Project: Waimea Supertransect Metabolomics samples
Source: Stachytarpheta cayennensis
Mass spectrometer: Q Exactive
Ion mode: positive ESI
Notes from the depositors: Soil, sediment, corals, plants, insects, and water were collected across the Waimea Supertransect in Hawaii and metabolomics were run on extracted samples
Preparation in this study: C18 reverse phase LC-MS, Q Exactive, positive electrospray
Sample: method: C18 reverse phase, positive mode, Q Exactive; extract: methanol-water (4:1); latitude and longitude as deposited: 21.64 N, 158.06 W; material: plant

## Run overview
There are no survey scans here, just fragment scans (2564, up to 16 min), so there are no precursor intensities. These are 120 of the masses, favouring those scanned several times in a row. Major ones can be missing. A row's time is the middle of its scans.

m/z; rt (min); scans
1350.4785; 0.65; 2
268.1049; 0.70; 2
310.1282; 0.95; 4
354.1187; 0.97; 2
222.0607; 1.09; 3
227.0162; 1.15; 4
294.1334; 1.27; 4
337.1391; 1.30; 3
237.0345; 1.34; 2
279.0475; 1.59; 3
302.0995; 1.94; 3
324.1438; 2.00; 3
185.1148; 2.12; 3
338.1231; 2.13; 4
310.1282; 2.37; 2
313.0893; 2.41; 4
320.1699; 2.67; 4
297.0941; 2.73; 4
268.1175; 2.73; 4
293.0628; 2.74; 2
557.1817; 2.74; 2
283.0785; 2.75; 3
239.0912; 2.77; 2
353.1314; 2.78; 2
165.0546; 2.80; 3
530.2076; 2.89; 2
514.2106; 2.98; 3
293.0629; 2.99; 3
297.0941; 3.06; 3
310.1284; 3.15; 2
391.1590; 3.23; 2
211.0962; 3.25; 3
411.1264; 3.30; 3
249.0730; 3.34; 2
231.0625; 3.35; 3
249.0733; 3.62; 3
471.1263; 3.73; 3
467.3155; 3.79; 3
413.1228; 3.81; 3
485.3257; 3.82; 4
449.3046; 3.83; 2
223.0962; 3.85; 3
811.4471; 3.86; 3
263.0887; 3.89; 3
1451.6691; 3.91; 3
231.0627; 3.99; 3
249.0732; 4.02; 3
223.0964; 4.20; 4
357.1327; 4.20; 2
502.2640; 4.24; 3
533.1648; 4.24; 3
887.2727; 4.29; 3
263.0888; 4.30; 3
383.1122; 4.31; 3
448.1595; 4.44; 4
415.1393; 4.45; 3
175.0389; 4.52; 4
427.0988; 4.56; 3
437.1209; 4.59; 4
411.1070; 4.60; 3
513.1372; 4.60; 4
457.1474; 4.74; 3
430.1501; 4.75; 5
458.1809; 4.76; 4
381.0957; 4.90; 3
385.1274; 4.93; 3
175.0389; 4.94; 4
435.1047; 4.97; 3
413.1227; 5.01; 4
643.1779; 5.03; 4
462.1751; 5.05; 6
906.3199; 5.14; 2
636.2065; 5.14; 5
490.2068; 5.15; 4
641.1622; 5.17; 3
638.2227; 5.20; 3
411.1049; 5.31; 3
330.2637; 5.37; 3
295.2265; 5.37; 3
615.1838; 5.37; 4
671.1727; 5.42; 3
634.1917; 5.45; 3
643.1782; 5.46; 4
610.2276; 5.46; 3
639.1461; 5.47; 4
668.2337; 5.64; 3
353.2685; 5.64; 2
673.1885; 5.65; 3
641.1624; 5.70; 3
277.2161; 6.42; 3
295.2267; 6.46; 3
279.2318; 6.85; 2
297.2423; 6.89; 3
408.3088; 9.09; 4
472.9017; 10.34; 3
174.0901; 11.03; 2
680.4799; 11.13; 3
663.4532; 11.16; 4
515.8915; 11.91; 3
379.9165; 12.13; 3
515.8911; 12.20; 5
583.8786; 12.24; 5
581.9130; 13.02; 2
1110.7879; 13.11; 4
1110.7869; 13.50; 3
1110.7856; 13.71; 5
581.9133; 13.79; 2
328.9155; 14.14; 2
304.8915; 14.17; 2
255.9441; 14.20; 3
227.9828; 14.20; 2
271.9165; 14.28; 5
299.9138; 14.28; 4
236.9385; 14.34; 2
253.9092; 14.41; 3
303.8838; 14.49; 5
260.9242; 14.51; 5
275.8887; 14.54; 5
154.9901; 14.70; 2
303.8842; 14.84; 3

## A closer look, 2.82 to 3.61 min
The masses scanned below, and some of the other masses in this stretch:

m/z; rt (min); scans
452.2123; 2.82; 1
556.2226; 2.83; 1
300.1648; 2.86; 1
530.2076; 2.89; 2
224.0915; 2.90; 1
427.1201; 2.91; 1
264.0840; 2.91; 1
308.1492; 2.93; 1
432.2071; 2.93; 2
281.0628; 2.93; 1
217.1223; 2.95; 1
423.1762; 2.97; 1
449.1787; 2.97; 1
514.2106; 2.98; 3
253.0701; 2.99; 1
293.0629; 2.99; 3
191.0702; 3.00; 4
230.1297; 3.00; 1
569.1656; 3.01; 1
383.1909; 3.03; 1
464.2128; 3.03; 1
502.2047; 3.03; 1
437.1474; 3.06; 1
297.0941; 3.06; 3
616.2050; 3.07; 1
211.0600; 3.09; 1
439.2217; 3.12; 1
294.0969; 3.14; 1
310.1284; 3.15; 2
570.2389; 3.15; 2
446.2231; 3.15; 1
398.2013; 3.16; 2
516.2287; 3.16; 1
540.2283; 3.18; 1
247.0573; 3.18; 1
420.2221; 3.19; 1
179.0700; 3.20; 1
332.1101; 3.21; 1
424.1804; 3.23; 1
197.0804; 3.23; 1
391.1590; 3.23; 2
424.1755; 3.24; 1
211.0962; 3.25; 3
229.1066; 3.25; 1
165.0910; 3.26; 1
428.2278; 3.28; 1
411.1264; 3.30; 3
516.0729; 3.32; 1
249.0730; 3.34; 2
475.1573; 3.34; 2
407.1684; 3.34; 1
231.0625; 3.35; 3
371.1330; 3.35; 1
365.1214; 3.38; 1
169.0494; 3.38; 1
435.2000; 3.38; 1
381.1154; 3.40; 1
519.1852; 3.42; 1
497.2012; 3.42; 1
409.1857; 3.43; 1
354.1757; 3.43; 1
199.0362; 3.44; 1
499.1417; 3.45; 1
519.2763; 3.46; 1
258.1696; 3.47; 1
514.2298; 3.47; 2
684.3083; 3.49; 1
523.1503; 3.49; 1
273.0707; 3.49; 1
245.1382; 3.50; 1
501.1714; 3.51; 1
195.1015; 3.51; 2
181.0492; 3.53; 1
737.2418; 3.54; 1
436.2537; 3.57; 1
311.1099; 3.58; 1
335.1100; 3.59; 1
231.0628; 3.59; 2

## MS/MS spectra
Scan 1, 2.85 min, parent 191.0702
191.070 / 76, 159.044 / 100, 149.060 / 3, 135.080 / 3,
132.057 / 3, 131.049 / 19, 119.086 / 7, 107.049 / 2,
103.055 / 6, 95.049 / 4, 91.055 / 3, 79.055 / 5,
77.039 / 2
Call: Ion formula C11H11O3+; adduct and structure open.
Fragment ions: 79.055: C6H7+ | 95.049: C6H7O+ (loss of C5H4O2) | 103.055: C8H7+ (loss of C3H4O3) | 119.086: C9H11+ (loss of C2O3) | 131.049: C9H7O+ (loss of C2H4O2) | 159.044: C10H7O2+ (loss of CH4O) | 191.070: precursor

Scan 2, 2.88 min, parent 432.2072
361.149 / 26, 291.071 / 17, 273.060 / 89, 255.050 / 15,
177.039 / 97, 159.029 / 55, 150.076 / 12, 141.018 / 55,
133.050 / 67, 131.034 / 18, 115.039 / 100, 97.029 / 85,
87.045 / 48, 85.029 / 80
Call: Ion C16H34NO12+, likely [M+NH4]+ of C16H30O12; structure open.
Fragment ions: 85.029: C4H5O2+ | 87.045: C4H7O2+ | 97.029: C5H5O2+ | 115.039: C5H7O3+ | 131.034: C5H7O4+ | 133.050: C5H9O4+ | 141.018: C6H5O4+ | 150.076: C5H12NO4+ | 159.029: C6H7O5+ | 177.039: C6H9O6+ | 361.149: C16H25O9+

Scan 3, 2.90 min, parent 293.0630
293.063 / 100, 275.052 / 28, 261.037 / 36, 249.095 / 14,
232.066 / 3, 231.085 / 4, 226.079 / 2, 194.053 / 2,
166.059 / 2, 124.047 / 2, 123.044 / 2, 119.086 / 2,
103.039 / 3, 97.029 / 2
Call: Ion C12H14NaO7+, likely [M+Na]+ of C12H14O7; structure open.
Fragment ions: 97.029: C5H5O2+ | 103.039: C4H7O3+ | 119.086: C9H11+ | 123.044: C7H7O2+ | 261.037: C11H10NaO6+ (loss of CH4O) | 275.052: C12H12NaO6+ (loss of H2O) | 293.063: precursor

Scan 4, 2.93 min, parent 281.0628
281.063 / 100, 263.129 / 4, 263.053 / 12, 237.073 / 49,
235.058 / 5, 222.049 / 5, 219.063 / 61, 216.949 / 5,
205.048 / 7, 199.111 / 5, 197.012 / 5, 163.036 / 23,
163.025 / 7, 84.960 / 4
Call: Ion C11H14NaO7+, likely [M+Na]+ of C11H14O7; structure open.
Fragment ions: 163.036: C7H8NaO3+ | 205.048: C9H10NaO4+ (loss of C2H4O3) | 219.063: C10H12NaO4+ (loss of CH2O3) | 235.058: C10H12NaO5+ (loss of CH2O2) | 237.073: C10H14NaO5+ (loss of CO2) | 263.053: C11H12NaO6+ (loss of H2O) | 281.063: precursor

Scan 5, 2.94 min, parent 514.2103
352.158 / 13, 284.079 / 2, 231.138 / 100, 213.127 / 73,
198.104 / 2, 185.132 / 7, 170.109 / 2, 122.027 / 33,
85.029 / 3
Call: Ion C24H36NO9S+, likely [M+H]+ of C24H35NO9S; structure open.
Fragment ions: 122.027: C3H8NO2S+ | 185.132: C14H17+ | 213.127: C15H17O+ | 231.138: C15H19O2+ | 352.158: C18H26NO4S+

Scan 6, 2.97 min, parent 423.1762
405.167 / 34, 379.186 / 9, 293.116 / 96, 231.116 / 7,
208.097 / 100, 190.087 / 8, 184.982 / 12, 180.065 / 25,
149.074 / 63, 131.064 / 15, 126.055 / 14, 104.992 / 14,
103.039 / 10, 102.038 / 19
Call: Precursor loses H2O to 405.167. Small ions: 126.055 C6H8NO2+.

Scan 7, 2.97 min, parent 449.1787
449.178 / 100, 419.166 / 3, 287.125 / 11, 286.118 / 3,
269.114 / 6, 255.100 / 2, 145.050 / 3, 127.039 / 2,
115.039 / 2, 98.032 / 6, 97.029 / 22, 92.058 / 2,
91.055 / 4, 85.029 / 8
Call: Tentative composition C21H30NaO9+.
Fragment ions: 85.029: C4H5O2+ | 91.055: C7H7+ | 97.029: C5H5O2+ | 115.039: C5H7O3+ | 127.039: C6H7O3+ | 145.050: C6H9O4+ | 255.100: C14H16NaO3+ | 269.114: C15H18NaO3+ | 286.118: C15H19NaO4+• | 287.125: C15H20NaO4+ | 449.178: precursor

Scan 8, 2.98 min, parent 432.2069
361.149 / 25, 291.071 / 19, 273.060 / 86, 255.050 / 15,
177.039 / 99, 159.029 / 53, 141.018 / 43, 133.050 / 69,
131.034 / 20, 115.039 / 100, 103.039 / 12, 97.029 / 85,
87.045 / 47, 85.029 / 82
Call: Ion C16H34NO12+, likely [M+NH4]+ of C16H30O12; structure open.
Fragment ions: 85.029: C4H5O2+ | 87.045: C4H7O2+ | 97.029: C5H5O2+ | 103.039: C4H7O3+ | 115.039: C5H7O3+ | 131.034: C5H7O4+ | 133.050: C5H9O4+ | 141.018: C6H5O4+ | 159.029: C6H7O5+ | 177.039: C6H9O6+

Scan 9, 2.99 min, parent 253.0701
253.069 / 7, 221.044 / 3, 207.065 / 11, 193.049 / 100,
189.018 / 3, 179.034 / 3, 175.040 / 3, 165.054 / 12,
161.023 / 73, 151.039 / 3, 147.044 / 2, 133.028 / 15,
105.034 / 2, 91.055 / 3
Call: Ion C12H13O6+, likely [M+H]+ of C12H12O6; structure open.
Fragment ions: 133.028: C8H5O2+ | 161.023: C9H5O3+ (loss of C3H8O3) | 165.054: C9H9O3+ (loss of C3H4O3) | 193.049: C10H9O4+ (loss of C2H4O2) | 207.065: C11H11O4+ (loss of CH2O2) | 253.069: precursor

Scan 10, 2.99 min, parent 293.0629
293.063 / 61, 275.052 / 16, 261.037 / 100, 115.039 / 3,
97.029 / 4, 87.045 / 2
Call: Ion C12H14NaO7+, likely [M+Na]+ of C12H14O7; structure open.
Fragment ions: 97.029: C5H5O2+ | 261.037: C11H10NaO6+ (loss of CH4O) | 275.052: C12H12NaO6+ (loss of H2O) | 293.063: precursor

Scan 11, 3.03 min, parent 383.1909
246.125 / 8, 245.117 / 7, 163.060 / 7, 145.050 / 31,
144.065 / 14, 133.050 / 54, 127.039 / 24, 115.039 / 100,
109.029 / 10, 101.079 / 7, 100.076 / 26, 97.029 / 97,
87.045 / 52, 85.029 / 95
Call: Ion C16H31O10+, likely [M+H]+ of C16H30O10; structure open.
Fragment ions: 85.029: C4H5O2+ | 87.045: C4H7O2+ | 97.029: C5H5O2+ | 109.029: C6H5O2+ | 115.039: C5H7O3+ | 127.039: C6H7O3+ | 133.050: C5H9O4+ | 145.050: C6H9O4+ | 163.060: C6H11O5+

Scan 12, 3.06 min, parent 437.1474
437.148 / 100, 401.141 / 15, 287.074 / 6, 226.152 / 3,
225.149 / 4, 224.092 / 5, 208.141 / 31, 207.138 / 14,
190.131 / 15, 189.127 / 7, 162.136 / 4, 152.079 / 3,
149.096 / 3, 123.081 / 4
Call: Small ions: 149.096 C10H13O+, 123.081 C8H11O+.

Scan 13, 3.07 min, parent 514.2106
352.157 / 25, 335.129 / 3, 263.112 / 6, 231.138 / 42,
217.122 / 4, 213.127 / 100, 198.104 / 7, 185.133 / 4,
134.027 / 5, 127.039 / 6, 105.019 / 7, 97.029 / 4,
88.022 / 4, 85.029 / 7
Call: Ion C24H36NO9S+, likely [M+H]+ of C24H35NO9S; structure open.
Fragment ions: 85.029: C4H5O2+ | 97.029: C5H5O2+ | 105.019: C3H5O4+ | 127.039: C6H7O3+ | 134.027: C4H8NO2S+ | 185.133: C14H17+ | 213.127: C15H17O+ | 231.138: C15H19O2+ | 352.157: C18H26NO4S+

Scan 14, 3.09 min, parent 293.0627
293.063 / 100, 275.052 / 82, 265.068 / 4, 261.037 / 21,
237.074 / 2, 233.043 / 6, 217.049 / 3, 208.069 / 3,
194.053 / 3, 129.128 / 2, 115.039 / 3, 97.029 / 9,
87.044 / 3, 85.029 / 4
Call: Ion C12H14NaO7+, likely [M+Na]+ of C12H14O7; structure open.
Fragment ions: 85.029: C4H5O2+ | 97.029: C5H5O2+ | 233.043: C10H10NaO5+ (loss of C2H4O2) | 261.037: C11H10NaO6+ (loss of CH4O) | 275.052: C12H12NaO6+ (loss of H2O) | 293.063: precursor

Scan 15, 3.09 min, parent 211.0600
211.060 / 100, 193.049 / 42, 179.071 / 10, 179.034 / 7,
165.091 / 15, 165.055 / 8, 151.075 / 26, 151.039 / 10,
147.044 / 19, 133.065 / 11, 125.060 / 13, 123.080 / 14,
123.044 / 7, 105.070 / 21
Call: Ion formula C10H11O5+; adduct and structure open.
Fragment ions: 105.070: C8H9+ | 123.044: C7H7O2+ (loss of C3H4O3) | 123.080: C8H11O+ (loss of C2O4) | 125.060: C7H9O2+ (loss of C3H2O3) | 133.065: C9H9O+ (loss of CH2O4) | 147.044: C9H7O2+ (loss of CH2O2 + H2O) | 151.039: C8H7O3+ (loss of C2H4O2) | 165.055: C9H9O3+ (loss of CH2O2) | 179.034: C9H7O4+ (loss of CH4O) | 193.049: C10H9O4+ (loss of H2O) | 211.060: precursor

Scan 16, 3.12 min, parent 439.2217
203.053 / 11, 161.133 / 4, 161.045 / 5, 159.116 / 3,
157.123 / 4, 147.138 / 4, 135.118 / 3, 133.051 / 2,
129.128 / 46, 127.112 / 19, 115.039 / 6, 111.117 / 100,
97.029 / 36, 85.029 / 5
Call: Small ions: 129.128 C8H17O+, 127.112 C8H15O+, 115.039 C5H7O3+, 111.117 C8H15+, 97.029 C5H5O2+, 85.029 C4H5O2+. Tentative formulas, best first: C21H37NaO6P+, score 0.49.

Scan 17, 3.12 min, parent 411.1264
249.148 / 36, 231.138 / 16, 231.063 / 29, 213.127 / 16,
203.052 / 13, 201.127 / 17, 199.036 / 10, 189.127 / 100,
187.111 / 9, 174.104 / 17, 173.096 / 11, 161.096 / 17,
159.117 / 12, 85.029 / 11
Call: Ion C17H24NaO10+, likely [M+Na]+ of C17H24O10; structure open.
Fragment ions: 85.029: C4H5O2+ | 159.117: C12H15+ | 161.096: C11H13O+ | 173.096: C12H13O+ | 174.104: C12H14O+• | 187.111: C13H15O+ | 189.127: C13H17O+ | 199.036: C10H8NaO3+ | 201.127: C14H17O+ | 203.052: C6H12NaO6+ | 213.127: C15H17O+ | 231.063: C11H12NaO4+ | 231.138: C15H19O2+ | 249.148: C15H21O3+

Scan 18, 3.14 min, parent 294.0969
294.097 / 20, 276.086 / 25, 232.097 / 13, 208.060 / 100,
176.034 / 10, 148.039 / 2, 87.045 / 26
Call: Ion C14H16NO6+, likely [M+H]+ of C14H15NO6; structure open.
Fragment ions: 87.045: C4H7O2+ | 176.034: C9H6NO3+ | 208.060: C10H10NO4+ (loss of C4H6O2) | 232.097: C13H14NO3+ (loss of CH2O3) | 294.097: precursor

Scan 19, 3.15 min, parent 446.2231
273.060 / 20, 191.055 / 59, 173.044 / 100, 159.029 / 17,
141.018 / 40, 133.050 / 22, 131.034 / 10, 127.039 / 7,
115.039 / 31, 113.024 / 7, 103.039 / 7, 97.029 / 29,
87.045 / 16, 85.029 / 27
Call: Ion formula C17H36NO12+; adduct and structure open. Another ion of the same compound would help confirm this.
Fragment ions: 85.029: C4H5O2+ | 87.045: C4H7O2+ | 97.029: C5H5O2+ | 103.039: C4H7O3+ | 113.024: C5H5O3+ | 115.039: C5H7O3+ | 127.039: C6H7O3+ | 131.034: C5H7O4+ | 133.050: C5H9O4+ | 141.018: C6H5O4+ | 159.029: C6H7O5+ | 173.044: C7H9O5+ | 191.055: C7H11O6+

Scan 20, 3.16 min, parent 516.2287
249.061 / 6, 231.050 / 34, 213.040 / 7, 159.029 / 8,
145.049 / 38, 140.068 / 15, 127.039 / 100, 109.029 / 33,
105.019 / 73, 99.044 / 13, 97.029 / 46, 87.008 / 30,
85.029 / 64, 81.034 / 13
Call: Ion C20H38NO14+, likely [M+NH4]+ of C20H34O14; structure open.
Fragment ions: 81.034: C5H5O+ | 85.029: C4H5O2+ | 87.008: C3H3O3+ | 97.029: C5H5O2+ | 99.044: C5H7O2+ | 105.019: C3H5O4+ | 109.029: C6H5O2+ | 127.039: C6H7O3+ | 145.049: C6H9O4+ | 159.029: C6H7O5+ | 213.040: C9H9O6+ | 231.050: C9H11O7+ | 249.061: C9H13O8+

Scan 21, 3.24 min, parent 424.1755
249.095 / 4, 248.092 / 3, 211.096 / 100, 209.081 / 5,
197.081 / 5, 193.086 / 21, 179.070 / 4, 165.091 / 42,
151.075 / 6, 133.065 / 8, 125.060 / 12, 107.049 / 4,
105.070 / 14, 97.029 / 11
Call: Tentative composition C24H26NO6+. Another ion of the same compound would help confirm this.
Fragment ions: 97.029: C5H5O2+ | 105.070: C8H9+ | 125.060: C7H9O2+ | 133.065: C9H9O+ | 151.075: C9H11O2+ | 165.091: C10H13O2+ | 179.070: C10H11O3+ | 193.086: C11H13O3+ | 197.081: C10H13O4+ | 209.081: C11H13O4+ | 211.096: C11H15O4+

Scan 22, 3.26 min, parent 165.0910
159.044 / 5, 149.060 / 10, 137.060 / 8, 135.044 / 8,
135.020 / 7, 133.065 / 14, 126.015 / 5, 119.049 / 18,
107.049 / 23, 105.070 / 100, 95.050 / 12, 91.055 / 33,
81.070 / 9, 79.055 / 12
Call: Ion formula C10H13O2+; adduct and structure open.
Fragment ions: 79.055: C6H7+ (loss of C4H6O2) | 81.070: C6H9+ (loss of C4H4O2) | 91.055: C7H7+ (loss of C3H6O2) | 95.050: C6H7O+ (loss of C4H6O) | 105.070: C8H9+ (loss of C2H4O2) | 107.049: C7H7O+ (loss of C3H6O) | 119.049: C8H7O+ (loss of C2H6O) | 133.065: C9H9O+ (loss of CH4O) | 135.044: C8H7O2+ (loss of C2H6) | 137.060: C8H9O2+ (loss of C2H4) | 149.060: C9H9O2+ (loss of CH4)

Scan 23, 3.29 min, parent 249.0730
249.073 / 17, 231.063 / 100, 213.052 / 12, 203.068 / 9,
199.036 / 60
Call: Tentatively Genipin, COC(=O)C1=COC(O)C2C(CO)=CCC12 (C11H14O5, [M+Na]+). Class: Prenol lipids.
Chance of each structure for C11H14O5 [M+Na]+: Genipin, COC(=O)C1=COC(O)C2C(CO)=CCC12 0.58 | COC(=O)C1=C2CCC(C)=C2C(O)OC1O 0.07 | none of these 0.35
Fragment ions: 203.068: C10H12NaO3+ (loss of CH2O2) | 231.063: C11H12NaO4+ (loss of H2O) | 249.073: precursor

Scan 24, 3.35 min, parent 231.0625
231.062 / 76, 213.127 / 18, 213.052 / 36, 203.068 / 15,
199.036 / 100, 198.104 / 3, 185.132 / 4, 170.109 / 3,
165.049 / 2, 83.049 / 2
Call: Tentative composition C11H12NaO4+.
Fragment ions: 199.036: C10H8NaO3+ (loss of CH4O) | 203.068: C10H12NaO3+ (loss of CO) | 213.052: C11H10NaO3+ (loss of H2O) | 231.062: precursor

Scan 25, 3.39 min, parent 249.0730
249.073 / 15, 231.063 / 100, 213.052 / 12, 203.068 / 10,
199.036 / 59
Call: Tentatively Genipin, COC(=O)C1=COC(O)C2C(CO)=CCC12 (C11H14O5, [M+Na]+). Class: Prenol lipids.
Chance of each structure for C11H14O5 [M+Na]+: Genipin, COC(=O)C1=COC(O)C2C(CO)=CCC12 0.58 | COC(=O)C1=C2CCC(C)=C2C(O)OC1O 0.07 | none of these 0.35
Fragment ions: 203.068: C10H12NaO3+ (loss of CH2O2) | 231.063: C11H12NaO4+ (loss of H2O) | 249.073: precursor

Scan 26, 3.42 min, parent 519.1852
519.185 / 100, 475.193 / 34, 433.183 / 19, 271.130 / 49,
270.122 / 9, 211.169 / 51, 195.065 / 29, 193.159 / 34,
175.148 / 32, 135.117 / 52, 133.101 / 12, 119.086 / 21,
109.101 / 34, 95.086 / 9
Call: Ion C24H32NaO11+, likely [M+Na]+ of C24H32O11; structure open. A better scan would help confirm this.
Fragment ions: 95.086: C7H11+ | 109.101: C8H13+ | 119.086: C9H11+ | 133.101: C10H13+ | 135.117: C10H15+ | 175.148: C13H19+ | 193.159: C13H21O+ | 195.065: C10H11O4+ | 211.169: C13H23O2+ | 271.130: C15H20NaO3+ | 433.183: C21H30NaO8+ (loss of C3H2O3) | 475.193: C23H32NaO9+ (loss of CO2) | 519.185: precursor

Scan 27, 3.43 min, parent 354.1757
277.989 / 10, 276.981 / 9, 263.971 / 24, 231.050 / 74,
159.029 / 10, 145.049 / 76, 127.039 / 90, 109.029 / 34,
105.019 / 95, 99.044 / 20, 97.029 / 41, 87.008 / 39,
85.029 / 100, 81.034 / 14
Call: Ion C14H28NO9+, likely [M+NH4]+ of C14H24O9; structure open. Class: Fatty Acyls.
Chance of each structure for C14H24O9 [M+NH4]+: CC(C)CCOC1OC(COC(=O)CC(=O)O)C(O)C(O)C1O (in silico) 0.07 | CCCCCOC1OC(COC(=O)CC(=O)O)C(O)C(O)C1O (in silico) 0.05 | none of these 0.88
Fragment ions: 81.034: C5H5O+ | 85.029: C4H5O2+ | 87.008: C3H3O3+ | 97.029: C5H5O2+ | 99.044: C5H7O2+ | 105.019: C3H5O4+ | 109.029: C6H5O2+ | 127.039: C6H7O3+ | 145.049: C6H9O4+ | 159.029: C6H7O5+

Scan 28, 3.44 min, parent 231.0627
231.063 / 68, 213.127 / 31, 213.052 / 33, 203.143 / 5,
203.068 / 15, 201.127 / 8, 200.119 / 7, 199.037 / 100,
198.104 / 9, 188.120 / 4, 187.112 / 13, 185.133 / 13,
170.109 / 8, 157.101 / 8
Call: Ion C11H12NaO4+, likely [M+Na]+ of C11H12O4; structure open. A better scan would help confirm this.
Fragment ions: 199.037: C10H8NaO3+ (loss of CH4O) | 203.068: C10H12NaO3+ (loss of CO) | 213.052: C11H10NaO3+ (loss of H2O) | 231.063: precursor

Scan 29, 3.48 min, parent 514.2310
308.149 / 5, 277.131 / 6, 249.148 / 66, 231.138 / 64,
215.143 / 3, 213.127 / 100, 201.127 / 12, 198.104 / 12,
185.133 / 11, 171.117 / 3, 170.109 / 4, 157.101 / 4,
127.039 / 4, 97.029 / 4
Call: Appears at about the same time as scan 26, and together they fit one molecule, C24H32O11, as [M+Na]+ there and [M+NH4]+ here. Going by this scan only: Tentative formulas, best first: C21H40NO11S+, score 0.16.

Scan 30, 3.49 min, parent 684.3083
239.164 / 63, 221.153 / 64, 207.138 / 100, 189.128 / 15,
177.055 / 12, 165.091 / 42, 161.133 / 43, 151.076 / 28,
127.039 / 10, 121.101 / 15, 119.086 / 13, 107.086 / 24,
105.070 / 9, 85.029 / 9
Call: Small ions: 161.133 C12H17+, 127.039 C6H7O3+, 121.101 C9H13+, 119.086 C9H11+, 107.086 C8H11+, 105.070 C8H9+.

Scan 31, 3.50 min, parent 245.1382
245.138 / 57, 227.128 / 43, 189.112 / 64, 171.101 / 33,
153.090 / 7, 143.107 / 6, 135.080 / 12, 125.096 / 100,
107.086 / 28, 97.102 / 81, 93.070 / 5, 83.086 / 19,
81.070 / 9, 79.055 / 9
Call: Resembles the [M+H]+ spectrum of Diethyl 2-methyl-3-oxosuccinate (CCOC(=O)C(=O)C(C)C(=O)OCC, m/z 203.0914); the precursor differs by +C3H6. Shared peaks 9, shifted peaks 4. Likely C12H20O5, observed as [M+H]+. The scaffold is a hypothesis.
Fragment ions: 79.055: C6H7+ | 81.070: C6H9+ | 83.086: C6H11+ | 93.070: C7H9+ | 97.102: C7H13+ | 107.086: C8H11+ | 125.096: C8H13O+ | 135.080: C9H11O+ | 153.090: C9H13O2+ (loss of C3H8O3) | 171.101: C9H15O3+ (loss of C3H6O2) | 189.112: C9H17O4+ (loss of C3H4O) | 245.138: precursor

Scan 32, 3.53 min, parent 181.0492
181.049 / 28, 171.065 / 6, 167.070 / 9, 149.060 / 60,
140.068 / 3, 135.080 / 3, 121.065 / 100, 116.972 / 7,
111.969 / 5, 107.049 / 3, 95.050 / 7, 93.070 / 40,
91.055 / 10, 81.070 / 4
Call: Tentative composition C9H9O4+. A better scan would help confirm this.
Fragment ions: 81.070: C6H9+ (loss of C3O4) | 91.055: C7H7+ (loss of C2H2O4) | 93.070: C7H9+ (loss of C2O4) | 95.050: C6H7O+ (loss of C3H2O3) | 181.049: precursor

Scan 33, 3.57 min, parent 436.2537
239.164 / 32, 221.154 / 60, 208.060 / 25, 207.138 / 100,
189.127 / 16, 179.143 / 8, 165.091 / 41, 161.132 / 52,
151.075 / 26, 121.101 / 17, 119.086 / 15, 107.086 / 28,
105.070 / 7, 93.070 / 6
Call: Ion formula C20H38NO9+; adduct and structure open.
Fragment ions: 93.070: C7H9+ | 105.070: C8H9+ | 107.086: C8H11+ | 119.086: C9H11+ | 121.101: C9H13+ | 151.075: C9H11O2+ | 161.132: C12H17+ | 165.091: C10H13O2+ | 179.143: C12H19O+ | 189.127: C13H17O+ | 207.138: C13H19O2+ | 208.060: C10H10NO4+ | 221.154: C14H21O2+ | 239.164: C14H23O3+

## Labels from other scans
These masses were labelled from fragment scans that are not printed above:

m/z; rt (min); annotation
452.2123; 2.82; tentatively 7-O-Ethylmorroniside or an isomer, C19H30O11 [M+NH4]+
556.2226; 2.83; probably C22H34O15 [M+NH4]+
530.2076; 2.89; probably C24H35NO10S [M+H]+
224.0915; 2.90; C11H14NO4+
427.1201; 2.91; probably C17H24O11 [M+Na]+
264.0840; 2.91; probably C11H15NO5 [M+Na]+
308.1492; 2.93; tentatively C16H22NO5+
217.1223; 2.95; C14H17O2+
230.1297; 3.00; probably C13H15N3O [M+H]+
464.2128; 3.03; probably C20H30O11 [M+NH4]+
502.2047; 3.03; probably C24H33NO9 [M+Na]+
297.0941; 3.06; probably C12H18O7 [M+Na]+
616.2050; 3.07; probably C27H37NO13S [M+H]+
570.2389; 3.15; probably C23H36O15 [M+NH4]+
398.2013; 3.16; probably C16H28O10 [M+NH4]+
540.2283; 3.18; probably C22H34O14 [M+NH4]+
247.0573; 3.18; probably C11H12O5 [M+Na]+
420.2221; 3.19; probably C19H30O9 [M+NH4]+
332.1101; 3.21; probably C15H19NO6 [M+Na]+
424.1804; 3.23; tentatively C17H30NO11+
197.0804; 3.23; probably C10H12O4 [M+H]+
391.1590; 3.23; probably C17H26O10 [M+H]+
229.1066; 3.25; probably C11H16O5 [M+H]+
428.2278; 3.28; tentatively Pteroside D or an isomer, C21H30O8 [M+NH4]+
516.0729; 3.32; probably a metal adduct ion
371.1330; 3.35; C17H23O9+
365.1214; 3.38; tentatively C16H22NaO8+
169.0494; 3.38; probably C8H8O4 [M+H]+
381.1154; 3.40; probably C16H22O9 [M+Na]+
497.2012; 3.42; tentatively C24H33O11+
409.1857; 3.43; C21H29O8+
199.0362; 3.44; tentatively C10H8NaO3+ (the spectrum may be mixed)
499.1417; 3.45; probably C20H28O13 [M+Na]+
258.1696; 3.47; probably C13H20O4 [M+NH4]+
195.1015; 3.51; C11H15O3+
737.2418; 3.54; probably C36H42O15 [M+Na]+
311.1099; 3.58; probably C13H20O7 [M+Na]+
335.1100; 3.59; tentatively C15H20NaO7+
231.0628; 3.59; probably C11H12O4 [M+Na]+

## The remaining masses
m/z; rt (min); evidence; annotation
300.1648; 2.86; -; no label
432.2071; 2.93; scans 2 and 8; probably C16H30O12 [M+NH4]+
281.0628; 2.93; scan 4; probably C11H14O7 [M+Na]+
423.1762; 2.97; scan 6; no label
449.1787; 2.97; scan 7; tentatively C21H30NaO9+
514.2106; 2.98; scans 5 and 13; probably C24H35NO9S [M+H]+
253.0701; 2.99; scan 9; probably C12H12O6 [M+H]+
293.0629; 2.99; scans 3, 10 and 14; probably C12H14O7 [M+Na]+
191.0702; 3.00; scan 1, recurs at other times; C11H11O3+ (perhaps background, or a peak's tail)
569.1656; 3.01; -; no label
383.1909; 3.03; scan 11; probably C16H30O10 [M+H]+
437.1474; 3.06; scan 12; no label
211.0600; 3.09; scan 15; C10H11O5+
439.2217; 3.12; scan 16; no label
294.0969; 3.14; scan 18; probably C14H15NO6 [M+H]+
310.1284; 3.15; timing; probably [M+H]+ of the molecule that gives 332.1101 (C15H19NO6)
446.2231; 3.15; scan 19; probably C17H36NO12+
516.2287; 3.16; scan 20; probably C20H34O14 [M+NH4]+
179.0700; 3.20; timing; probably [M+H-H2O]+ of the molecule that gives 197.0804 (C10H12O4)
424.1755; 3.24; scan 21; tentatively C24H26NO6+
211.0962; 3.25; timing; probably [M+H-H2O]+ of the molecule that gives 229.1066 (C11H16O5)
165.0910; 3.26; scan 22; C10H13O2+
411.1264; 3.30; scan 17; probably C17H24O10 [M+Na]+
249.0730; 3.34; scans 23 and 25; tentatively Genipin, C11H14O5 [M+Na]+
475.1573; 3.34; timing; probably [2M+Na]+ of the molecule that gives 249.0730 (tentatively Genipin)
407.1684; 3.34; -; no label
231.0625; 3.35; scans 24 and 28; probably C11H12O4 [M+Na]+
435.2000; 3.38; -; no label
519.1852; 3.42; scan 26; probably C24H32O11 [M+Na]+
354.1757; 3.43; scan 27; probably C14H24O9 [M+NH4]+
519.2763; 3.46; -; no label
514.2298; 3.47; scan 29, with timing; probably [M+NH4]+ of the molecule that gives 519.1852 (C24H32O11)
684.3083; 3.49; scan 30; no label
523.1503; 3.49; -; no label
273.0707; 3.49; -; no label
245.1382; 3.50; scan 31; probably C12H20O5 [M+H]+
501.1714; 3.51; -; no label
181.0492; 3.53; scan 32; tentatively C9H9O4+
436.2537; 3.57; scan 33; C20H38NO9+

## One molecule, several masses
- At 3.21 min, 2 masses probably come from one molecule, C15H19NO6: 332.1101 [M+Na]+ and 310.1284 [M+H]+.
- At 3.23 min, 2 masses probably come from one molecule, C10H12O4: 197.0804 [M+H]+ and 179.0700 [M+H-H2O]+.
- At 3.25 min, 2 masses probably come from one molecule, C11H16O5: 229.1066 [M+H]+ and 211.0962 [M+H-H2O]+.
- At 3.34 min, 2 masses probably come from one molecule, tentatively Genipin (C11H14O5): 249.0730 [M+Na]+ and 475.1573 [2M+Na]+.
- At 3.42 min, 2 masses probably come from one molecule, C24H32O11: 519.1852 [M+Na]+ and 514.2298 [M+NH4]+.